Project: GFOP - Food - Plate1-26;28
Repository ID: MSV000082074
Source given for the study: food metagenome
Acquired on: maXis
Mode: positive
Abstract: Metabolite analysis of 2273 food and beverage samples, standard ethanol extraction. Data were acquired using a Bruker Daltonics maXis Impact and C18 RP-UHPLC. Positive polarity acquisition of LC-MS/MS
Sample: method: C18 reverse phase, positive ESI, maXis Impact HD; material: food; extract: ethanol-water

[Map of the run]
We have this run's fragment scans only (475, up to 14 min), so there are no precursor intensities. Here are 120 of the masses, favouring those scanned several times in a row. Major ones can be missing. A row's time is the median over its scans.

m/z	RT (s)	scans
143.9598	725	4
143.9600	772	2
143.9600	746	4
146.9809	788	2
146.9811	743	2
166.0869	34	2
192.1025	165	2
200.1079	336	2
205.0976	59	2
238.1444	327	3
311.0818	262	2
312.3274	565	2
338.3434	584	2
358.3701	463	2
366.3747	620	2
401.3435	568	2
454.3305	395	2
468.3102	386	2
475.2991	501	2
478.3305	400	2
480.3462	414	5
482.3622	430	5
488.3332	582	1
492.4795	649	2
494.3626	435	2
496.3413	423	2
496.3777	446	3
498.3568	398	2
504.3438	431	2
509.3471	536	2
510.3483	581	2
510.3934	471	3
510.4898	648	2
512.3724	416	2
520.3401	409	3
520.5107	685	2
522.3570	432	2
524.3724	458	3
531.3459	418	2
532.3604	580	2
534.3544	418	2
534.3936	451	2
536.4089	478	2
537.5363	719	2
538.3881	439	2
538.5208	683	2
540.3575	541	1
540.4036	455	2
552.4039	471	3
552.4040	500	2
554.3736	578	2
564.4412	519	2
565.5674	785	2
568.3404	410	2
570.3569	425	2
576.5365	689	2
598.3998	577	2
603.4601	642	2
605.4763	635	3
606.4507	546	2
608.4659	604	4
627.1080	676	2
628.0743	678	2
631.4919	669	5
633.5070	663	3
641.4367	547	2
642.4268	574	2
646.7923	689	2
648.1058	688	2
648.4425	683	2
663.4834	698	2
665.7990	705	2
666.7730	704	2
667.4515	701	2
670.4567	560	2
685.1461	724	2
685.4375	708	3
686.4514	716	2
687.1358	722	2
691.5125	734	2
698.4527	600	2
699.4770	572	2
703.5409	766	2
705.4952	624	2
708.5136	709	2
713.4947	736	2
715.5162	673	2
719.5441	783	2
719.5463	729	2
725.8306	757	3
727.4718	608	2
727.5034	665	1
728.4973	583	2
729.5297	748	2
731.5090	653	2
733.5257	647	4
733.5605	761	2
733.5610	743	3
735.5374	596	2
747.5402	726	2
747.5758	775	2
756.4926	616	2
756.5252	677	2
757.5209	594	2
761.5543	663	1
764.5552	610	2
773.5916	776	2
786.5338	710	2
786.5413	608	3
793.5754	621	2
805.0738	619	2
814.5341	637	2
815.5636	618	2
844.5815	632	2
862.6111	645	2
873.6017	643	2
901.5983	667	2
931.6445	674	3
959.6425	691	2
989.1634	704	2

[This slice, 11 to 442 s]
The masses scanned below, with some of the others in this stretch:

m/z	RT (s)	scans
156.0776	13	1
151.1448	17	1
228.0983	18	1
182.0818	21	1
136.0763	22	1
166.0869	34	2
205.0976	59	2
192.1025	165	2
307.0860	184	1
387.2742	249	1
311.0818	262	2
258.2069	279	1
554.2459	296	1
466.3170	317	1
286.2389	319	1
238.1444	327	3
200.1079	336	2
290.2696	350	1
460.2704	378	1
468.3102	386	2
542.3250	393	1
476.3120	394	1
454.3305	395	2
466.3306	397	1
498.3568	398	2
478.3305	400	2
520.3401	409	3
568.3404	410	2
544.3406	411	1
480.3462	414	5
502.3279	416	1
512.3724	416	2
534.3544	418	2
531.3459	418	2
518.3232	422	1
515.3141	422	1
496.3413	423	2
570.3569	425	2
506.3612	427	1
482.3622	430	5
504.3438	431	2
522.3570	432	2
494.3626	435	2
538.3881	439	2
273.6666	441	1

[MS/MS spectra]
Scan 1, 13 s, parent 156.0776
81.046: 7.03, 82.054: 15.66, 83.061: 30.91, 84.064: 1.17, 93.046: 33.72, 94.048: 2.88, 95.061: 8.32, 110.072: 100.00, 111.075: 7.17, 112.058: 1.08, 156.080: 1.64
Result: C6H9N3O2, seen as [M+H]+. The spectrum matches histidine, NC(Cc1cnc[nH]1)C(=O)O (MSI level 2). Compound class: Organic acids and derivatives > Carboxylic acids and derivatives.
Fragment ions: 81.046 C4H5N2+ | 83.061 C4H7N2+ | 93.046 C5H5N2+ | 95.061 C5H7N2+ | 110.072 C5H8N3+ histidine immonium

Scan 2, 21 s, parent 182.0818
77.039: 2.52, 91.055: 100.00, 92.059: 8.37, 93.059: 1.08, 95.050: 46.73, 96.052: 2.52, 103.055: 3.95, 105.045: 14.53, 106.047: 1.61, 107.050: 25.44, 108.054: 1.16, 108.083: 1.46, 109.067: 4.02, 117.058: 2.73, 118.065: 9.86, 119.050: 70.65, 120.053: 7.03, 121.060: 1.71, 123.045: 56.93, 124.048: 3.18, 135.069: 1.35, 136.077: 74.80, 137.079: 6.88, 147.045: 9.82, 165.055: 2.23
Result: Putatively Tyrosine (C9H11NO3, [M+H]+): c1(O)ccc(CC(N)C(=O)O)cc1.
Fragment ions: 77.039 C6H5+ phenyl | 91.055 C7H7+ benzyl/tropylium | 95.050 C6H7O+ | 103.055 C8H7+ | 107.050 C7H7O+ hydroxybenzyl | 119.050 C8H7O+ | 123.045 C7H7O2+ | 136.077 C8H10NO+ tyrosine immonium | 147.045 C9H7O2+ | 165.055 C9H9O3+

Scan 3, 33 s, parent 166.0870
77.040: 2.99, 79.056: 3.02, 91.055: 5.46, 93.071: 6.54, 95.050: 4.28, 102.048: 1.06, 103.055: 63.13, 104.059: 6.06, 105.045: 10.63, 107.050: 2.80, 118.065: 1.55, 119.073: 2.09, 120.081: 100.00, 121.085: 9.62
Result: Neutral formula C9H11NO2 ([M+H]+); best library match Phenylalanine, SMILES NC(Cc1ccccc1)C(=O)O. Belongs to Organic acids and derivatives > Carboxylic acids and derivatives.
Fragment ions: 79.056 C6H7+ | 91.055 C7H7+ benzyl/tropylium | 93.071 C7H9+ | 95.050 C6H7O+ | 103.055 C8H7+ | 118.065 C8H8N+ | 120.081 C8H10N+ phenylalanine immonium

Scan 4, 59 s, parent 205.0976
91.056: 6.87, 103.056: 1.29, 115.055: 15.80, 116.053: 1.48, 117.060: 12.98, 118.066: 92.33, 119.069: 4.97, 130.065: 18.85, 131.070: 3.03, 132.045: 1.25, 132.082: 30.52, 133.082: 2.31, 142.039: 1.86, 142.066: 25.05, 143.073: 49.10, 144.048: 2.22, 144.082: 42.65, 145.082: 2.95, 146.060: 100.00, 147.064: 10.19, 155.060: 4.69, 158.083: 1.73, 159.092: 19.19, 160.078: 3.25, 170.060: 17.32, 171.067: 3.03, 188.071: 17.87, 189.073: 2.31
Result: Level 2: Tryptophan | C11H12N2O2 | [M+H]+ | NC(Cc1c[nH]c2ccccc12)C(=O)O Stereochemistry is not determined.
Fragment ions: 91.056 C7H7+ | 115.055 C9H7+ | 118.066 C8H8N+ | 130.065 C9H8N+ indolylmethyl (quinolinium) | 132.082 C9H10N+ | 142.066 C10H8N+ | 143.073 C10H9N+• | 144.082 C10H10N+ | 146.060 C9H8NO+ | 159.092 C10H11N2+ tryptophan immonium | 170.060 C11H8NO+

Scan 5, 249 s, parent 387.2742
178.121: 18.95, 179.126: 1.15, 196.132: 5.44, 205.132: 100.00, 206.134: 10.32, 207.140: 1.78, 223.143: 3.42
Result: The ion is C20H36N4NaO2+.
Fragment ions: 178.121 C9H17NNaO+ | 196.132 C9H19NNaO2+ | 205.132 C10H18N2NaO+

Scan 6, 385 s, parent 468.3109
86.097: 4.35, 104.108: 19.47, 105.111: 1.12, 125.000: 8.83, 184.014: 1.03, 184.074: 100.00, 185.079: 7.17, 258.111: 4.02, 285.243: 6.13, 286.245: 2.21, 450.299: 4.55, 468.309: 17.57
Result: Fragments are those of a lysophosphatidylcholine. Mass fits LPC 14:0, C22H46NO7P, as [M+H]+.
Fragment ions: 86.097 C5H12N+ | 104.108 C5H14NO+ | 125.000 C2H6O4P+ | 184.074 C5H15NO4P+ | 258.111 C8H21NO6P+ | 450.299 C22H45NO6P+ | 468.309 C22H47NO7P+ precursor

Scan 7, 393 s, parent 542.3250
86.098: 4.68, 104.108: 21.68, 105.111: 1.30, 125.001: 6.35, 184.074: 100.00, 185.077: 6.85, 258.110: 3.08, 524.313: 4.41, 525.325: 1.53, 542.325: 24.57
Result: Level 3: LPC 20:5 | C28H48NO7P | [M+H]+. The chain is known only by its carbons and double bonds.
Fragment ions: 104.108 C5H14NO+ | 125.001 C2H6O4P+ | 184.074 C5H15NO4P+ | 542.325 C28H49NO7P+ precursor

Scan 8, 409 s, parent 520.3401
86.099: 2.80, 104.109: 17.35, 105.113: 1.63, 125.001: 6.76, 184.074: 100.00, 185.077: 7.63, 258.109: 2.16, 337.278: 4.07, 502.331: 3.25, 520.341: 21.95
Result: LPC 18:2, C26H50NO7P, [M+H]+; lysophosphatidylcholine by its class-specific fragments. Double-bond position and branching are not determined.
Fragment ions: 125.001 C2H6O4P+ | 184.074 C5H15NO4P+ | 520.341 C26H51NO7P+ precursor

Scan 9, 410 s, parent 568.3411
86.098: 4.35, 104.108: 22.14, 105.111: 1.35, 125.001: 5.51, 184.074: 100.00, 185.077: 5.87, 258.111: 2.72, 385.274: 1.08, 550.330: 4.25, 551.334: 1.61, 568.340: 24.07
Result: LPC 22:6, C30H50NO7P, [M+H]+; lysophosphatidylcholine by its class-specific fragments.
Fragment ions: 86.098 C5H12N+ | 104.108 C5H14NO+ | 125.001 C2H6O4P+ | 184.074 C5H15NO4P+ | 550.330 C30H49NO6P+ | 568.340 C30H51NO7P+ precursor

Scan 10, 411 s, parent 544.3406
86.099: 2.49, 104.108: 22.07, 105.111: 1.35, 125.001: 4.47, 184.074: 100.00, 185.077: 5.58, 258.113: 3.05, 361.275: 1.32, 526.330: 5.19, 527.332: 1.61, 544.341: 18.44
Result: lysophosphatidylcholine; LPC 20:4; C28H50NO7P; [M+H]+. Double-bond position and branching are not determined.
Fragment ions: 104.108 C5H14NO+ | 125.001 C2H6O4P+ | 184.074 C5H15NO4P+ | 526.330 C28H49NO6P+ | 544.341 C28H51NO7P+ precursor

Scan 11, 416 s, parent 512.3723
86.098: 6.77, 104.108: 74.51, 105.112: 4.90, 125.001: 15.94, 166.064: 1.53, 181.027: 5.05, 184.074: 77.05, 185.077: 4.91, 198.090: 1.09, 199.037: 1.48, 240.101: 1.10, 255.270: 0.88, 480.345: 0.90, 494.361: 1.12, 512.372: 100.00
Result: The ion is C25H55NO7P+.
Fragment ions: 86.098 C5H12N+ | 104.108 C5H14NO+ | 125.001 C2H6O4P+ | 181.027 C5H10O5P+ | 184.074 C5H15NO4P+ | 512.372 C25H55NO7P+ precursor

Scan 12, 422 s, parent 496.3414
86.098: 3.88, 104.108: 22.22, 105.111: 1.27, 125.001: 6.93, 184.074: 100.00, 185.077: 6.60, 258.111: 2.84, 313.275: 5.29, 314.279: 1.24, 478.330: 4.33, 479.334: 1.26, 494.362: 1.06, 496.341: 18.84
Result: Fragments are those of a lysophosphatidylcholine. Mass fits LPC 16:0, C24H50NO7P, as [M+H]+. The spectrum gives chain length, not branching or attachment site.
Fragment ions: 104.108 C5H14NO+ | 125.001 C2H6O4P+ | 184.074 C5H15NO4P+ | 313.275 C19H37O3+ | 478.330 C24H49NO6P+ | 496.341 C24H51NO7P+ precursor

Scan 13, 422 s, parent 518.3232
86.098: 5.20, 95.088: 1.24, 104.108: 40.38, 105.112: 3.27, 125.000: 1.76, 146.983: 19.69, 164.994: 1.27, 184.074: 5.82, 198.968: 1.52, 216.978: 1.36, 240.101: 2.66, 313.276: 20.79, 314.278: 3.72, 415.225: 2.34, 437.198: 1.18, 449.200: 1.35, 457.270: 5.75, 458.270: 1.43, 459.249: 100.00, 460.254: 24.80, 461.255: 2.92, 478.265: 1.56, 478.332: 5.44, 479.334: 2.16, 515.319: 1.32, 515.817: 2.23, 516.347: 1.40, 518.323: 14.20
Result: Appears at about the same time as scan 12, and the two masses fit one molecule, C24H50NO7P, as [M+H]+ there and [M+Na]+ here. C24H50NO7P, [M+Na]+: LPC 16:0 or an isomer (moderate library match). The spectrum gives chain length, not branching or attachment site.
Fragment ions: 104.108 C5H14NO+ | 146.983 C2H5NaO4P+ | 313.276 C19H37O3+ | 415.225 C19H37NaO6P+ | 459.249 C21H41NaO7P+ | 518.323 C24H50NNaO7P+ precursor

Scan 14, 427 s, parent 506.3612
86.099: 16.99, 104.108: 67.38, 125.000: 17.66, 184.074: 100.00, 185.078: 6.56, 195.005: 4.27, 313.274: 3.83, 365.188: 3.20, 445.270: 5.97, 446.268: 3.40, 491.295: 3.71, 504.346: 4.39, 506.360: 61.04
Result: LPC O-18:2, C26H52NO6P, [M+H]+ (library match). The chain is known only by its carbons and double bonds. Belongs to ether lysophosphatidylcholine.
Fragment ions: 104.108 C5H14NO+ | 125.000 C2H6O4P+ | 184.074 C5H15NO4P+ | 506.360 C26H53NO6P+ precursor

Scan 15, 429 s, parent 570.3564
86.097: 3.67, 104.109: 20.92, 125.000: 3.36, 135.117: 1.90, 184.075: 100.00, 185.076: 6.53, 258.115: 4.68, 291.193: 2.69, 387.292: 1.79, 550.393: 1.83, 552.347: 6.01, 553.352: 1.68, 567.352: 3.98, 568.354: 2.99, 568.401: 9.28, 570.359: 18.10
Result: Fragments are those of a lysophosphatidylcholine. Mass fits LPC 22:5, C30H52NO7P, as [M+H]+. Double-bond position and branching are not determined.
Fragment ions: 184.075 C5H15NO4P+ | 258.115 C15H16NO3+ | 552.347 C30H51NO6P+ | 570.359 C30H53NO7P+ precursor

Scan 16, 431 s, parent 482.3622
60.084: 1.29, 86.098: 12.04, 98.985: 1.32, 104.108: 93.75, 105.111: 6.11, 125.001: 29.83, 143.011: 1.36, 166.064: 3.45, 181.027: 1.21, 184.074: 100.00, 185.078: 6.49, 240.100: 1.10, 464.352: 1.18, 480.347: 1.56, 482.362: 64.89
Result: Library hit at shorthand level: LPC O-16:0 | C24H52NO6P | [M+H]+. Branching and the place of the chain on the backbone are not determined.
Fragment ions: 86.098 C5H12N+ | 98.985 H4O4P+ | 104.108 C5H14NO+ | 125.001 C2H6O4P+ | 166.064 C5H13NO3P+ | 184.074 C5H15NO4P+ | 482.362 C24H53NO6P+ precursor

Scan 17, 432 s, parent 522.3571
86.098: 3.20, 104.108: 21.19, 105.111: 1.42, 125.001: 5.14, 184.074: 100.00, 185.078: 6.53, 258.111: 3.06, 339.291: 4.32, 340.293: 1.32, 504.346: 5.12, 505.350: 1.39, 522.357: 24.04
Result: Fragments are those of a lysophosphatidylcholine. Mass fits LPC 18:1, C26H52NO7P, as [M+H]+.
Fragment ions: 104.108 C5H14NO+ | 125.001 C2H6O4P+ | 184.074 C5H15NO4P+ | 339.291 C21H39O3+ | 504.346 C26H51NO6P+ | 522.357 C26H53NO7P+ precursor

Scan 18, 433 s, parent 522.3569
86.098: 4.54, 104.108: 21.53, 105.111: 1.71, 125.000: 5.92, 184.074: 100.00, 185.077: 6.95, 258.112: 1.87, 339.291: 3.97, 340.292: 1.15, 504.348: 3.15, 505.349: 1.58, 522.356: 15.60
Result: Level 3: LPC 18:1 | C26H52NO7P | [M+H]+.
Fragment ions: 86.098 C5H12N+ | 104.108 C5H14NO+ | 125.000 C2H6O4P+ | 184.074 C5H15NO4P+ | 522.356 C26H53NO7P+ precursor

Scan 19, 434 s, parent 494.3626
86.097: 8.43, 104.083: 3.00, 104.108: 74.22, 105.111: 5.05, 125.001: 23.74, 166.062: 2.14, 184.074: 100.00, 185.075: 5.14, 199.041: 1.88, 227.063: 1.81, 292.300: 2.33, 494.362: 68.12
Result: Lipid LPC O-17:1 (C25H52NO6P, [M+H]+); chains and positions are not fixed.
Fragment ions: 86.097 C5H12N+ | 104.108 C5H14NO+ | 125.001 C2H6O4P+ | 184.074 C5H15NO4P+ | 494.362 C25H53NO6P+ precursor

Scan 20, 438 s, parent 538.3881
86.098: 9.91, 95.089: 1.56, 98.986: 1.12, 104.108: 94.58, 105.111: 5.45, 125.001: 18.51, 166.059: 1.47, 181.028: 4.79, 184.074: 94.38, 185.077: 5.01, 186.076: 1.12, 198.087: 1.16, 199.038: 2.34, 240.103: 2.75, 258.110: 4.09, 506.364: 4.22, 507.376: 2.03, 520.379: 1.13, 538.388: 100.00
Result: LPC 19:0, C27H56NO7P, [M+H]+; lysophosphatidylcholine by its class-specific fragments. The spectrum gives chain length, not branching or attachment site.
Fragment ions: 104.108 C5H14NO+ | 125.001 C2H6O4P+ | 181.028 C5H10O5P+ | 184.074 C5H15NO4P+ | 506.364 C26H53NO6P+ | 538.388 C27H57NO7P+ precursor

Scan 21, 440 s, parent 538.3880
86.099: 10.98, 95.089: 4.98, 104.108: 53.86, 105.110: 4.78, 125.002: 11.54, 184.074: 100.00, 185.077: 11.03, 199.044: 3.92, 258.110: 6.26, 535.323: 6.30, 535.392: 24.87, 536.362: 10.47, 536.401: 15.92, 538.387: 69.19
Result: Lipid: LPC 19:0 (C27H56NO7P, [M+H]+). The spectrum gives chain length, not branching or attachment site.
Fragment ions: 104.108 C5H14NO+ | 184.074 C5H15NO4P+ | 538.387 C27H57NO7P+ precursor

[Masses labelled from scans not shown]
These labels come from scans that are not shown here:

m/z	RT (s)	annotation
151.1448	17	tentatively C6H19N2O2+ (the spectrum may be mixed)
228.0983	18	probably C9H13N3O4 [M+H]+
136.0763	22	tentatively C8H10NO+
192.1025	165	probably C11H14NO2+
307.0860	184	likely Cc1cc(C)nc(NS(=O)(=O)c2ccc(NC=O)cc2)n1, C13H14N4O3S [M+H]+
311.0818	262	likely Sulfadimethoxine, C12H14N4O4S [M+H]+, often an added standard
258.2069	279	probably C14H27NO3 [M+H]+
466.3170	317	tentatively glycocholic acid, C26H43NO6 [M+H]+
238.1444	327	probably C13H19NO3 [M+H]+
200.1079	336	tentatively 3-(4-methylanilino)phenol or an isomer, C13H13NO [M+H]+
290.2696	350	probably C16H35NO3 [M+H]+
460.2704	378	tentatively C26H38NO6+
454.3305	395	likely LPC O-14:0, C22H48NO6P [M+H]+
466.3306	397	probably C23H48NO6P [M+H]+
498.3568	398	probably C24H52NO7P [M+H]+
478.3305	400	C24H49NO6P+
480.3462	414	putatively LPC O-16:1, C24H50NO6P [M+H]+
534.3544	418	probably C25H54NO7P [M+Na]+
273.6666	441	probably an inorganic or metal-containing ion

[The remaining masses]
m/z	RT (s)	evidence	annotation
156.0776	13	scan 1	putatively histidine, C6H9N3O2 [M+H]+
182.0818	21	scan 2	putatively Tyrosine, C9H11NO3 [M+H]+
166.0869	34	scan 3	putatively Phenylalanine, C9H11NO2 [M+H]+
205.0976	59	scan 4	putatively Tryptophan, C11H12N2O2 [M+H]+
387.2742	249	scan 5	C20H36N4NaO2+
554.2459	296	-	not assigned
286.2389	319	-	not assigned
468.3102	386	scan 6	LPC 14:0, C22H46NO7P [M+H]+
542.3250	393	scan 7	LPC 20:5, C28H48NO7P [M+H]+
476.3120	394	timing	probably [M+Na]+ of the molecule that gives 454.3305 (likely LPC O-14:0)
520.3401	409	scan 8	LPC 18:2, C26H50NO7P [M+H]+
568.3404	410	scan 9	LPC 22:6, C30H50NO7P [M+H]+
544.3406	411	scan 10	LPC 20:4, C28H50NO7P [M+H]+
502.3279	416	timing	probably [M+Na]+ of the molecule that gives 480.3462 (putatively LPC O-16:1)
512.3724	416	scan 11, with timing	probably [M+H]+ of the molecule that gives 534.3544 (C25H54NO7P)
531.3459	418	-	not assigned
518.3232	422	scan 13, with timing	probably [M+Na]+ of the molecule that gives 496.3413 (LPC 16:0)
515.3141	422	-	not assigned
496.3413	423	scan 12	LPC 16:0, C24H50NO7P [M+H]+
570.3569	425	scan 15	LPC 22:5, C30H52NO7P [M+H]+
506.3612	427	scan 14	putatively LPC O-18:2, C26H52NO6P [M+H]+
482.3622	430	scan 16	putatively LPC O-16:0, C24H52NO6P [M+H]+
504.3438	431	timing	probably [M+Na]+ of the molecule that gives 482.3622 (putatively LPC O-16:0)
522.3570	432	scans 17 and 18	LPC 18:1, C26H52NO7P [M+H]+
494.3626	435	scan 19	LPC O-17:1, C25H52NO6P [M+H]+
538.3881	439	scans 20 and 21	LPC 19:0, C27H56NO7P [M+H]+

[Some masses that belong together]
- At 395 s, 2 masses probably come from one molecule, likely LPC O-14:0 (C22H48NO6P): 454.3305 [M+H]+ and 476.3120 [M+Na]+.
- At 414 s, 2 masses probably come from one molecule, putatively LPC O-16:1 (C24H50NO6P): 480.3462 [M+H]+ and 502.3279 [M+Na]+.
- At 418 s, 2 masses probably come from one molecule, C25H54NO7P: 534.3544 [M+Na]+ and 512.3724 [M+H]+.
- At 423 s, 2 masses probably come from one molecule, LPC 16:0 (C24H50NO7P): 496.3413 [M+H]+ and 518.3232 [M+Na]+.
- At 430 s, 2 masses probably come from one molecule, putatively LPC O-16:0 (C24H52NO6P): 482.3622 [M+H]+ and 504.3438 [M+Na]+.